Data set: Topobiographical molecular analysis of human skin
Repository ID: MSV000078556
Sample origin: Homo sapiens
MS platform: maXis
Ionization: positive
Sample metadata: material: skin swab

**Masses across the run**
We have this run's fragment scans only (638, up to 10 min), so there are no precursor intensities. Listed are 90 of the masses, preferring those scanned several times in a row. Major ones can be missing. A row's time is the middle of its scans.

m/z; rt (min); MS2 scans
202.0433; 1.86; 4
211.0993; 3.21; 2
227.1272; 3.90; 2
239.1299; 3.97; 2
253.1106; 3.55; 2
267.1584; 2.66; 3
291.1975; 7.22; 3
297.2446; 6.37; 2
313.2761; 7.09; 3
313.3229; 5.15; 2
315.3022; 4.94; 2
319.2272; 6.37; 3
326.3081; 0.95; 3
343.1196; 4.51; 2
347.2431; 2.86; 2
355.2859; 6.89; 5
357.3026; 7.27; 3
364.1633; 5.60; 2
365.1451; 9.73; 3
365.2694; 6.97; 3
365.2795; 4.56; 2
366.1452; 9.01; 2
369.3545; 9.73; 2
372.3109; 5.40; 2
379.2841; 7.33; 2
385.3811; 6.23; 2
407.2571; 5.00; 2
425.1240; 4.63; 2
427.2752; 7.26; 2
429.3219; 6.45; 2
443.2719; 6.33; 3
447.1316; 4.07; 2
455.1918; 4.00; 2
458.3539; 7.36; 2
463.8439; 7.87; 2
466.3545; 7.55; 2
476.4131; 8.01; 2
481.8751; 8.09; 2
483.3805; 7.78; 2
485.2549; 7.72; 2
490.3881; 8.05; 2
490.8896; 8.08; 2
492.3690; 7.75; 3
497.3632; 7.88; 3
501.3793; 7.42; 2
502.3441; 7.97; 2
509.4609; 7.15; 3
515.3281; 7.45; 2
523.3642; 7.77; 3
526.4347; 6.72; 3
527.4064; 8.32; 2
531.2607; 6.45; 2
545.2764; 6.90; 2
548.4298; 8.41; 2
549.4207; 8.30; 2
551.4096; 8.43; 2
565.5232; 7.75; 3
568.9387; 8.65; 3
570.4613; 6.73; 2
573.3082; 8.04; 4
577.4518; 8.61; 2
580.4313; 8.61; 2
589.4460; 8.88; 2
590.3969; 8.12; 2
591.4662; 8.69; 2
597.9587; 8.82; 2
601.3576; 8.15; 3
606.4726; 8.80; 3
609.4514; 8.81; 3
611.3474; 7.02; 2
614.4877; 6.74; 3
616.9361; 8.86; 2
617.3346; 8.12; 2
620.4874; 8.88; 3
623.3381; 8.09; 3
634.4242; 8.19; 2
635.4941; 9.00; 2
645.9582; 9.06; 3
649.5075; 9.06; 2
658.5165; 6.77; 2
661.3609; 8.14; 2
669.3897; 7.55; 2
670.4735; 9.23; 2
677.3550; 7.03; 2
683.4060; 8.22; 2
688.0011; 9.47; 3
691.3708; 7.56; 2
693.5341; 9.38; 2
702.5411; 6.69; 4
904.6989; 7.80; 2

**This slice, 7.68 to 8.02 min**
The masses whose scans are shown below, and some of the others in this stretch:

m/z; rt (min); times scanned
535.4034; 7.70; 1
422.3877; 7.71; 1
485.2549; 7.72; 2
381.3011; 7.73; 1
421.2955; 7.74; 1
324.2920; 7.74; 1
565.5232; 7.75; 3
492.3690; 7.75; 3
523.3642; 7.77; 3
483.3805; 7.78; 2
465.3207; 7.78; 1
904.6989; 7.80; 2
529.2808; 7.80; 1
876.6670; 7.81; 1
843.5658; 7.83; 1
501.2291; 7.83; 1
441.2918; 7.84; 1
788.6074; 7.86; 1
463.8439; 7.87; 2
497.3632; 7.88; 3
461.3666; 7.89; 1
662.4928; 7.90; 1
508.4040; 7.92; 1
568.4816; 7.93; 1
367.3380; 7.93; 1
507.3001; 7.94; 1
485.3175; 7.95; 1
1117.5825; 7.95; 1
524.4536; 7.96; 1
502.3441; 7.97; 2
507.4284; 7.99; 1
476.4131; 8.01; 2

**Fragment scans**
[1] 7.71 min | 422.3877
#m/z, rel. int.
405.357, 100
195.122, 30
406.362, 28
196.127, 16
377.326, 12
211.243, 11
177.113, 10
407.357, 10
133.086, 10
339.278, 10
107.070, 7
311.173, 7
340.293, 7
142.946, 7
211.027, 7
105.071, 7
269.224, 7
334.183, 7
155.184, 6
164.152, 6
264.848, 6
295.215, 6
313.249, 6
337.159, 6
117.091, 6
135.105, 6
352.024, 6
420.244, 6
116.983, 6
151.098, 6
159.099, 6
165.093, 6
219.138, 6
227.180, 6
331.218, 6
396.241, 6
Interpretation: Ion formula probably C23H52NO5+. This scan alone may not settle the call. Confidence 0.69.
Peaks: 405.357 C23H49O5+ (NH3 lost) | 377.326 C21H45O5+ (C2H7N lost) | 195.122 C8H19O5+ | 159.099 C8H15O3+ | 117.091 C6H13O2+ | 107.070 C4H11O3+ | 105.071 C8H9+
Chance of each structure for C23H48O5 [M+NH4]+: 2-[2-[2-(2-pentadecoxyethoxy)ethoxy]ethoxy]ethanol, CCCCCCCCCCCCCCCOCCOCCOCCOCCO, p=24% | not listed, p=76%

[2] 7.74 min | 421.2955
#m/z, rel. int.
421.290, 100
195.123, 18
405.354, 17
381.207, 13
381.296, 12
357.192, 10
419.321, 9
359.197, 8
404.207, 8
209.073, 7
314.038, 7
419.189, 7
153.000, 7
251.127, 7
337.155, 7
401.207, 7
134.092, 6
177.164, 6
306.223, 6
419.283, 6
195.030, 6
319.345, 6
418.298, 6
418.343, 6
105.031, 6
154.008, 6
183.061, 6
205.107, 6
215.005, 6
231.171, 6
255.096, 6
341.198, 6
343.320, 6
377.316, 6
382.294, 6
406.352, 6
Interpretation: Ion formula probably C23H42NaO5+. Another ion of the same compound would help confirm this.

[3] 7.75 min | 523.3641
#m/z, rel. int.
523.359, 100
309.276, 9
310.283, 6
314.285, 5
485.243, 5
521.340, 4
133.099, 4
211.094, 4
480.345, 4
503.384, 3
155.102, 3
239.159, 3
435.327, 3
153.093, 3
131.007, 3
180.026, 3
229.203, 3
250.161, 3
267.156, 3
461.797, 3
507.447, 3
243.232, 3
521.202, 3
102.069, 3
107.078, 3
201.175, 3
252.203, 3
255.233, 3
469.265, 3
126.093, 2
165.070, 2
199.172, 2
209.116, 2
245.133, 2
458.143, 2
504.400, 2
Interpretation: Ion formula probably C28H52NaO7+. Another ion of the same compound would help confirm this.

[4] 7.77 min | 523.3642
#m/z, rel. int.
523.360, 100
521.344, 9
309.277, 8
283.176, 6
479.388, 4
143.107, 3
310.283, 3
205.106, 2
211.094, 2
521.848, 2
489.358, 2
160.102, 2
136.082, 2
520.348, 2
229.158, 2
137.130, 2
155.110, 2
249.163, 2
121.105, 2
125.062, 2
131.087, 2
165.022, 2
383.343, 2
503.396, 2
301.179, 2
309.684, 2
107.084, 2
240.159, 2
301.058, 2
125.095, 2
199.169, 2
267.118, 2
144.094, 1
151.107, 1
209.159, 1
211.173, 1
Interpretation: Ion formula probably C28H52NaO7+. Another ion of the same compound would help confirm this.

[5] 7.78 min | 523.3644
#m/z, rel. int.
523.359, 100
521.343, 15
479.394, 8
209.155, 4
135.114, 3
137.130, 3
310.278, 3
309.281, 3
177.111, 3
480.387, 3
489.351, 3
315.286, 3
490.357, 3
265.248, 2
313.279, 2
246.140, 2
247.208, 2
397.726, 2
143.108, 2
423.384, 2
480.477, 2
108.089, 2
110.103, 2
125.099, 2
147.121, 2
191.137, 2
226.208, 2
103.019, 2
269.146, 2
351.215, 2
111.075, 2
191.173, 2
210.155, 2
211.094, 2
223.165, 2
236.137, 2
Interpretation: Ion formula probably C28H52NaO7+. Another ion of the same compound would help confirm this.

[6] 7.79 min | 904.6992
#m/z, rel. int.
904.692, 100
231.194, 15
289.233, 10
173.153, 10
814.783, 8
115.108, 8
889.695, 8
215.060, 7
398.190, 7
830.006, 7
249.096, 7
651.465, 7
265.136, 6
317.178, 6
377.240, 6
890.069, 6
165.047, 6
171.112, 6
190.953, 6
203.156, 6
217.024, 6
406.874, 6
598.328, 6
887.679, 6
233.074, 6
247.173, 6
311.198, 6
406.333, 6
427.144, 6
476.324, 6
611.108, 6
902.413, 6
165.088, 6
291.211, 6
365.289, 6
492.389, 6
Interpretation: Ion formula probably C46H98NO15+. Another ion of the same compound would help confirm this.

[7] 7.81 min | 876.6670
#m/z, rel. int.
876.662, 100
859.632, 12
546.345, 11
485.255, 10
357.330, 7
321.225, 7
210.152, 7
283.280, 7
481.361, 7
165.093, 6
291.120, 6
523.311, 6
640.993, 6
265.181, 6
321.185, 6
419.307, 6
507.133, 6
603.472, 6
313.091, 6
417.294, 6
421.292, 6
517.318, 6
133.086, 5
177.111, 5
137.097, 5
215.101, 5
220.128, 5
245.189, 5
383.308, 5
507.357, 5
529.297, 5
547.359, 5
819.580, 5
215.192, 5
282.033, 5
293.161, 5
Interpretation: The ion is C44H94NO15+. This scan alone may not settle the call.

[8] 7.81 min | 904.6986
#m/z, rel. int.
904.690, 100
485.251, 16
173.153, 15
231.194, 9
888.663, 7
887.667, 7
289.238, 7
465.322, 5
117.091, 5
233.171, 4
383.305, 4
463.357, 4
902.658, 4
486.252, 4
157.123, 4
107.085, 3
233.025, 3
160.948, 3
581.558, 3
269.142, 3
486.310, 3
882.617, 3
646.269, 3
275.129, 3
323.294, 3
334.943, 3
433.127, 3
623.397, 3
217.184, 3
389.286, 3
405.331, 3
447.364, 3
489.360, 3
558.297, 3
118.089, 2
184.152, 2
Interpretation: Ion formula probably C46H98NO15+. Another ion of the same compound would help confirm this. Confidence 0.62.
Peaks: 904.690 C46H98NO15+ (precursor) | 888.663 C45H94NO15+ (CH4 lost) | 887.667 C46H95O15+ (NH3 lost) | 489.360 C30H49O5+ | 465.322 C27H45O6+ | 405.331 C26H45O3+ | 389.286 C21H41O6+ | 323.294 C21H39O2+ | 233.171 C12H25O4+ | 231.194 C13H27O3+ | 173.153 C10H21O2+ | 157.123 C9H17O2+ | 117.091 C6H13O2+ | 107.085 C8H11+

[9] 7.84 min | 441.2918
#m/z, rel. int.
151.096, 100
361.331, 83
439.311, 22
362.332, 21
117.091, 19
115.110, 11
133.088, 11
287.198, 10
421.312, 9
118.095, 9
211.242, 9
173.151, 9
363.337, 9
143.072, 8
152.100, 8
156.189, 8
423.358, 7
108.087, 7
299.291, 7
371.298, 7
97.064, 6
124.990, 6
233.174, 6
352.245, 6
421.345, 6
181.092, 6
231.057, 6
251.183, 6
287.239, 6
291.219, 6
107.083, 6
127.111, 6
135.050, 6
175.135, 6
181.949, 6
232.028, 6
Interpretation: Ion C21H45O7S+, likely [M+H]+ of C21H44O7S; structure open. This scan alone may not settle the call. Confidence 0.72.
Peaks: 361.331 C21H45O4+ (SO3 lost) | 299.291 C19H39O2+ (C2H6O5S lost) | 287.239 C17H35OS+ (C4H10O6 lost) | 251.183 C12H27O5+ (C9H18O2S lost) | 233.174 C12H25O4+ | 211.242 C15H31+ | 173.151 C10H21O2+ | 151.096 C6H15O4+ | 127.111 C8H15O+ | 124.990 C2H5O4S+ | 117.091 C6H13O2+ | 115.110 C7H15O+ | 97.064 C6H9O+
Chance of each structure for C21H44O7S [M+H]+: 2-[2-(2-pentadecoxyethoxy)ethoxy]ethyl hydrogen sulfate, CCCCCCCCCCCCCCCOCCOCCOCCOS(=O)(=O)O, p=44% | not listed, p=56%

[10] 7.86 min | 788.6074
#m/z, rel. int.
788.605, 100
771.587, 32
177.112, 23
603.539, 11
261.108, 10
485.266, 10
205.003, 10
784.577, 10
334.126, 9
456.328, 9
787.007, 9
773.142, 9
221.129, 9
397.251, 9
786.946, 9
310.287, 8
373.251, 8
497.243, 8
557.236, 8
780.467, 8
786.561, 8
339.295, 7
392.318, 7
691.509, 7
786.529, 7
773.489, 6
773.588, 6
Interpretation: The ion is C40H86NO13+. This scan alone may not settle the call.

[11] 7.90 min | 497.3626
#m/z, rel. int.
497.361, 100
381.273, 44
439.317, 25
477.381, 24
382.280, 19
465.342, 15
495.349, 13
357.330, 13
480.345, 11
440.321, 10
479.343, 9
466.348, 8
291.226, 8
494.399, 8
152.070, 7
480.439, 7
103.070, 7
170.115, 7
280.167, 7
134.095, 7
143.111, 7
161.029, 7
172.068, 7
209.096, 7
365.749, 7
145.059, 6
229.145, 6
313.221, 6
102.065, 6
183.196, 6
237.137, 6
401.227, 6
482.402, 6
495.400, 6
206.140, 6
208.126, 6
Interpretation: Ion formula probably C30H50NaO4+. Another ion of the same compound would help confirm this.

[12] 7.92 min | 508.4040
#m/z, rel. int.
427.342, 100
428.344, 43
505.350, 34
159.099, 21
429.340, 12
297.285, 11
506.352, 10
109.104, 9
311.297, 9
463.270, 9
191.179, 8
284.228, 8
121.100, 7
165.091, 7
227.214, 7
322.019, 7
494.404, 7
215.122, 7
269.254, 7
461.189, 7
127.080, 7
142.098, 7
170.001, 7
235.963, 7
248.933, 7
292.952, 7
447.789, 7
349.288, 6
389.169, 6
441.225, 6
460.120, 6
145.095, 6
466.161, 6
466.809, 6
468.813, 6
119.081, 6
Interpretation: Ion formula probably C30H54NO5+. This scan alone may not settle the call. Confidence 0.75.
Peaks: 427.342 C25H47O5+ (C5H7N lost) | 191.179 C14H23+ | 165.091 C10H13O2+ | 159.099 C8H15O3+ | 121.100 C9H13+

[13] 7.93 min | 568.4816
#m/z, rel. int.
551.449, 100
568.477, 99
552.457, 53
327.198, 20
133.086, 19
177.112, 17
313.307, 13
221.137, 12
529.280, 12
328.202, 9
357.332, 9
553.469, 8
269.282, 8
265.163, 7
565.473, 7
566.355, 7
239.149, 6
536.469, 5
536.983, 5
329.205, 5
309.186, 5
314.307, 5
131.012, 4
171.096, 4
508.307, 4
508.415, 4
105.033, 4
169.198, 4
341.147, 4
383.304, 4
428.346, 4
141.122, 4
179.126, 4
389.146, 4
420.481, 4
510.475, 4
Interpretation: [M+NH4]+ of C30H62O8; a weak lead is CCCCCCCCCCCCCCCCOCCOCCOCCOCCOCCOCCOCCO or something close to it. Confidence 0.52. Likely class: Organooxygen compounds.
Peaks: 568.477 C30H66NO8+ (precursor) | 551.449 C30H63O8+ (NH3 lost) | 508.415 C27H58NO7+ (C3H8O lost) | 327.198 C14H31O8+ | 269.282 C18H37O+ | 265.163 C12H25O6+ | 239.149 C10H23O6+ | 105.033 C7H5O+

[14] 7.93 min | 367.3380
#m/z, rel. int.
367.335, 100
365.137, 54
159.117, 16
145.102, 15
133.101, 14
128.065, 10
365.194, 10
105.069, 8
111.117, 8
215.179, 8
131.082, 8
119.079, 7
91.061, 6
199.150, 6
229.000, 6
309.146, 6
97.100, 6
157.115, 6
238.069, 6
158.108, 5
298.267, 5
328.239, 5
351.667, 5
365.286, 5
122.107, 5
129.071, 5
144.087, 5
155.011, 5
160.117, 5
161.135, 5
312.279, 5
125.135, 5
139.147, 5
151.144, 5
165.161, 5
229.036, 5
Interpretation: Ion formula probably C27H43+. This scan alone may not settle the call.

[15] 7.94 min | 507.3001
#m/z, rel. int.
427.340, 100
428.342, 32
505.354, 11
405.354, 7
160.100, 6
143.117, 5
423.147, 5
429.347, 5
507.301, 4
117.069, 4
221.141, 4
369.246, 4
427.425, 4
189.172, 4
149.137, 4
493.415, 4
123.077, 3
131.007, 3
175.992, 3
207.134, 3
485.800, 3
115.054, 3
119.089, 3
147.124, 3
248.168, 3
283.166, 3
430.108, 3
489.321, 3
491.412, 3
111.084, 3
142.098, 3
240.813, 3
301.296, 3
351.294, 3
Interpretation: [M+Na]+ of C23H48O8S; a weak lead is CCCCCCCCCCCCCCCOCCOCCOCCOCCOS(=O)(=O)O or something close to it. Confidence 0.56. Likely class: Organic sulfuric acids and derivatives. This scan alone may not settle the call.
Peaks: 427.340 C23H48NaO5+ (SO3 lost) | 117.069 C9H9+

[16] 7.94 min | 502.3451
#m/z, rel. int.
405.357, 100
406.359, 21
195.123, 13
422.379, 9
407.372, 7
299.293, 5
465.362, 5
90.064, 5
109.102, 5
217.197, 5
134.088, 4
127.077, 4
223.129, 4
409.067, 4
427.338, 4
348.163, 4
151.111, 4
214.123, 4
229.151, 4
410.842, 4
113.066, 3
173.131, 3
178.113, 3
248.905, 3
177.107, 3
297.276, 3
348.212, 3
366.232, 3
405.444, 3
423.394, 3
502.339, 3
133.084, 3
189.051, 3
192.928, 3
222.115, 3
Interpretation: Comes out with scan 15, and together they fit one molecule, C23H48O8S, as [M+Na]+ there and [M+NH4]+ here. [M+NH4]+ of C23H48O8S; a weak lead is CCCCCCCCCCCCCCCOCCOCCOCCOCCOS(=O)(=O)O or something close to it. This scan alone may not settle the call. Confidence 0.54.
Peaks: 502.339 C23H52NO8S+ (precursor) | 405.357 C23H49O5+ (H3NO3S lost) | 299.293 C19H39O2+ | 223.129 C13H19O3+ | 217.197 C13H29S+ | 195.123 C8H19O5+ | 109.102 C8H13+

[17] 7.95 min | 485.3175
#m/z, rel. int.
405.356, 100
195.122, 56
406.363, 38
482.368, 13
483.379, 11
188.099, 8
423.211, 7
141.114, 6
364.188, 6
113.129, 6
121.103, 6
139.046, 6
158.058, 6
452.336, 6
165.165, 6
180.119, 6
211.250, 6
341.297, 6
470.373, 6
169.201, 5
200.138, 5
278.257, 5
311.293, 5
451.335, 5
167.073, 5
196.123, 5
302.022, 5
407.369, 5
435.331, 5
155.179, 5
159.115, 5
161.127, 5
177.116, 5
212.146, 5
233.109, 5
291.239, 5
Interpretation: Comes out with scan 15, and the two masses fit one molecule, C23H48O8S, as [M+Na]+ there and [M+H]+ here. That would make the ion C23H49O8S+.
Peaks: 435.331 C23H47O7+ (H2OS lost) | 405.356 C23H49O5+ (SO3 lost) | 311.293 C20H39O2+ | 195.122 C8H19O5+ | 167.073 C6H15O3S+ | 159.115 C12H15+ | 155.179 C11H23+
Chance of each structure for C23H48O8S [M+H]+: CCCCCCCCCCCCCCCOCCOCCOCCOCCOS(=O)(=O)O, p=37% | not listed, p=63%

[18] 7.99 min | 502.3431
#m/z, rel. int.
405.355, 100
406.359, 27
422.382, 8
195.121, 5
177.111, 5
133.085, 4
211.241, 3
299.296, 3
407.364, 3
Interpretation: Appears at about the same time as scan 15, and together they fit one molecule, C23H48O8S, as [M+Na]+ there and [M+NH4]+ here. [M+NH4]+ of C23H48O8S; a weak lead is CCCCCCCCCCCCCCCOCCOCCOCCOCCOS(=O)(=O)O or something close to it. Confidence 0.52.
Peaks: 405.355 C23H49O5+ (H3NO3S lost) | 177.111 C8H17O4+

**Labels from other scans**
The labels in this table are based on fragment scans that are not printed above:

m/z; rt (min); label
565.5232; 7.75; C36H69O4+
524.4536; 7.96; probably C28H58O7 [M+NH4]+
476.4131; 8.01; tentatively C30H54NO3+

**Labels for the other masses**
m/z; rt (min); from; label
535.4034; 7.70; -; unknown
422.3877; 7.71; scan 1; tentatively C23H52NO5+
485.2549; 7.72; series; likely a PEG-type polymer or detergent, one of a series with steps of C2H4O
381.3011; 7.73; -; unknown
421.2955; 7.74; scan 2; tentatively C23H42NaO5+
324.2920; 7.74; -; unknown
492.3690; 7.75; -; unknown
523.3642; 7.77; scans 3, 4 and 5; tentatively C28H52NaO7+
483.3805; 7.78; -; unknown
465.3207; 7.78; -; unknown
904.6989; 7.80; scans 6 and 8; tentatively C46H98NO15+
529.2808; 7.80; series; likely a PEG-type polymer or detergent, one of a series with steps of C2H4O
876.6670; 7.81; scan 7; probably C44H94NO15+
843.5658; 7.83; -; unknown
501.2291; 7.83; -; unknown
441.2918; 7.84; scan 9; probably C21H44O7S [M+H]+
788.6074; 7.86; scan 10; probably C40H86NO13+
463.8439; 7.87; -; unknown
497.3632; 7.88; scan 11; tentatively C30H50NaO4+
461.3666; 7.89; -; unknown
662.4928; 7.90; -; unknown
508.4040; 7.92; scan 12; tentatively C30H54NO5+
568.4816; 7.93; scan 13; tentatively CCCCCCCCCCCCCCCCOCCOCCOCCOCCOCCOCCOCCO or an isomer, C30H62O8 [M+NH4]+, usually a lab contaminant
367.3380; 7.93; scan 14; tentatively C27H43+
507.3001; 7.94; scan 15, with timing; probably [M+Na]+ of the molecule that gives 502.3441 (tentatively CCCCCCCCCCCCCCCOCCOCCOCCOCCOS(=O)(=O)O or an isomer), usually a lab contaminant
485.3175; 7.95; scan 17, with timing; probably [M+H]+ of the molecule that gives 502.3441 (tentatively CCCCCCCCCCCCCCCOCCOCCOCCOCCOS(=O)(=O)O or an isomer), usually a lab contaminant
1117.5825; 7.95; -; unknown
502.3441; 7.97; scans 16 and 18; tentatively CCCCCCCCCCCCCCCOCCOCCOCCOCCOS(=O)(=O)O or an isomer, C23H48O8S [M+NH4]+, usually a lab contaminant
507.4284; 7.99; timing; probably [M+H]+ of the molecule that gives 524.4536 (C28H58O7)

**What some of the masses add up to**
- At 7.96 min, 2 masses probably come from one molecule, C28H58O7: 524.4536 [M+NH4]+ and 507.4284 [M+H]+.
- At 7.97 min, 3 masses probably come from one molecule, tentatively CCCCCCCCCCCCCCCOCCOCCOCCOCCOS(=O)(=O)O or an isomer (C23H48O8S), usually a lab contaminant: 502.3441 [M+NH4]+, 485.3175 [M+H]+ and 507.3001 [M+Na]+.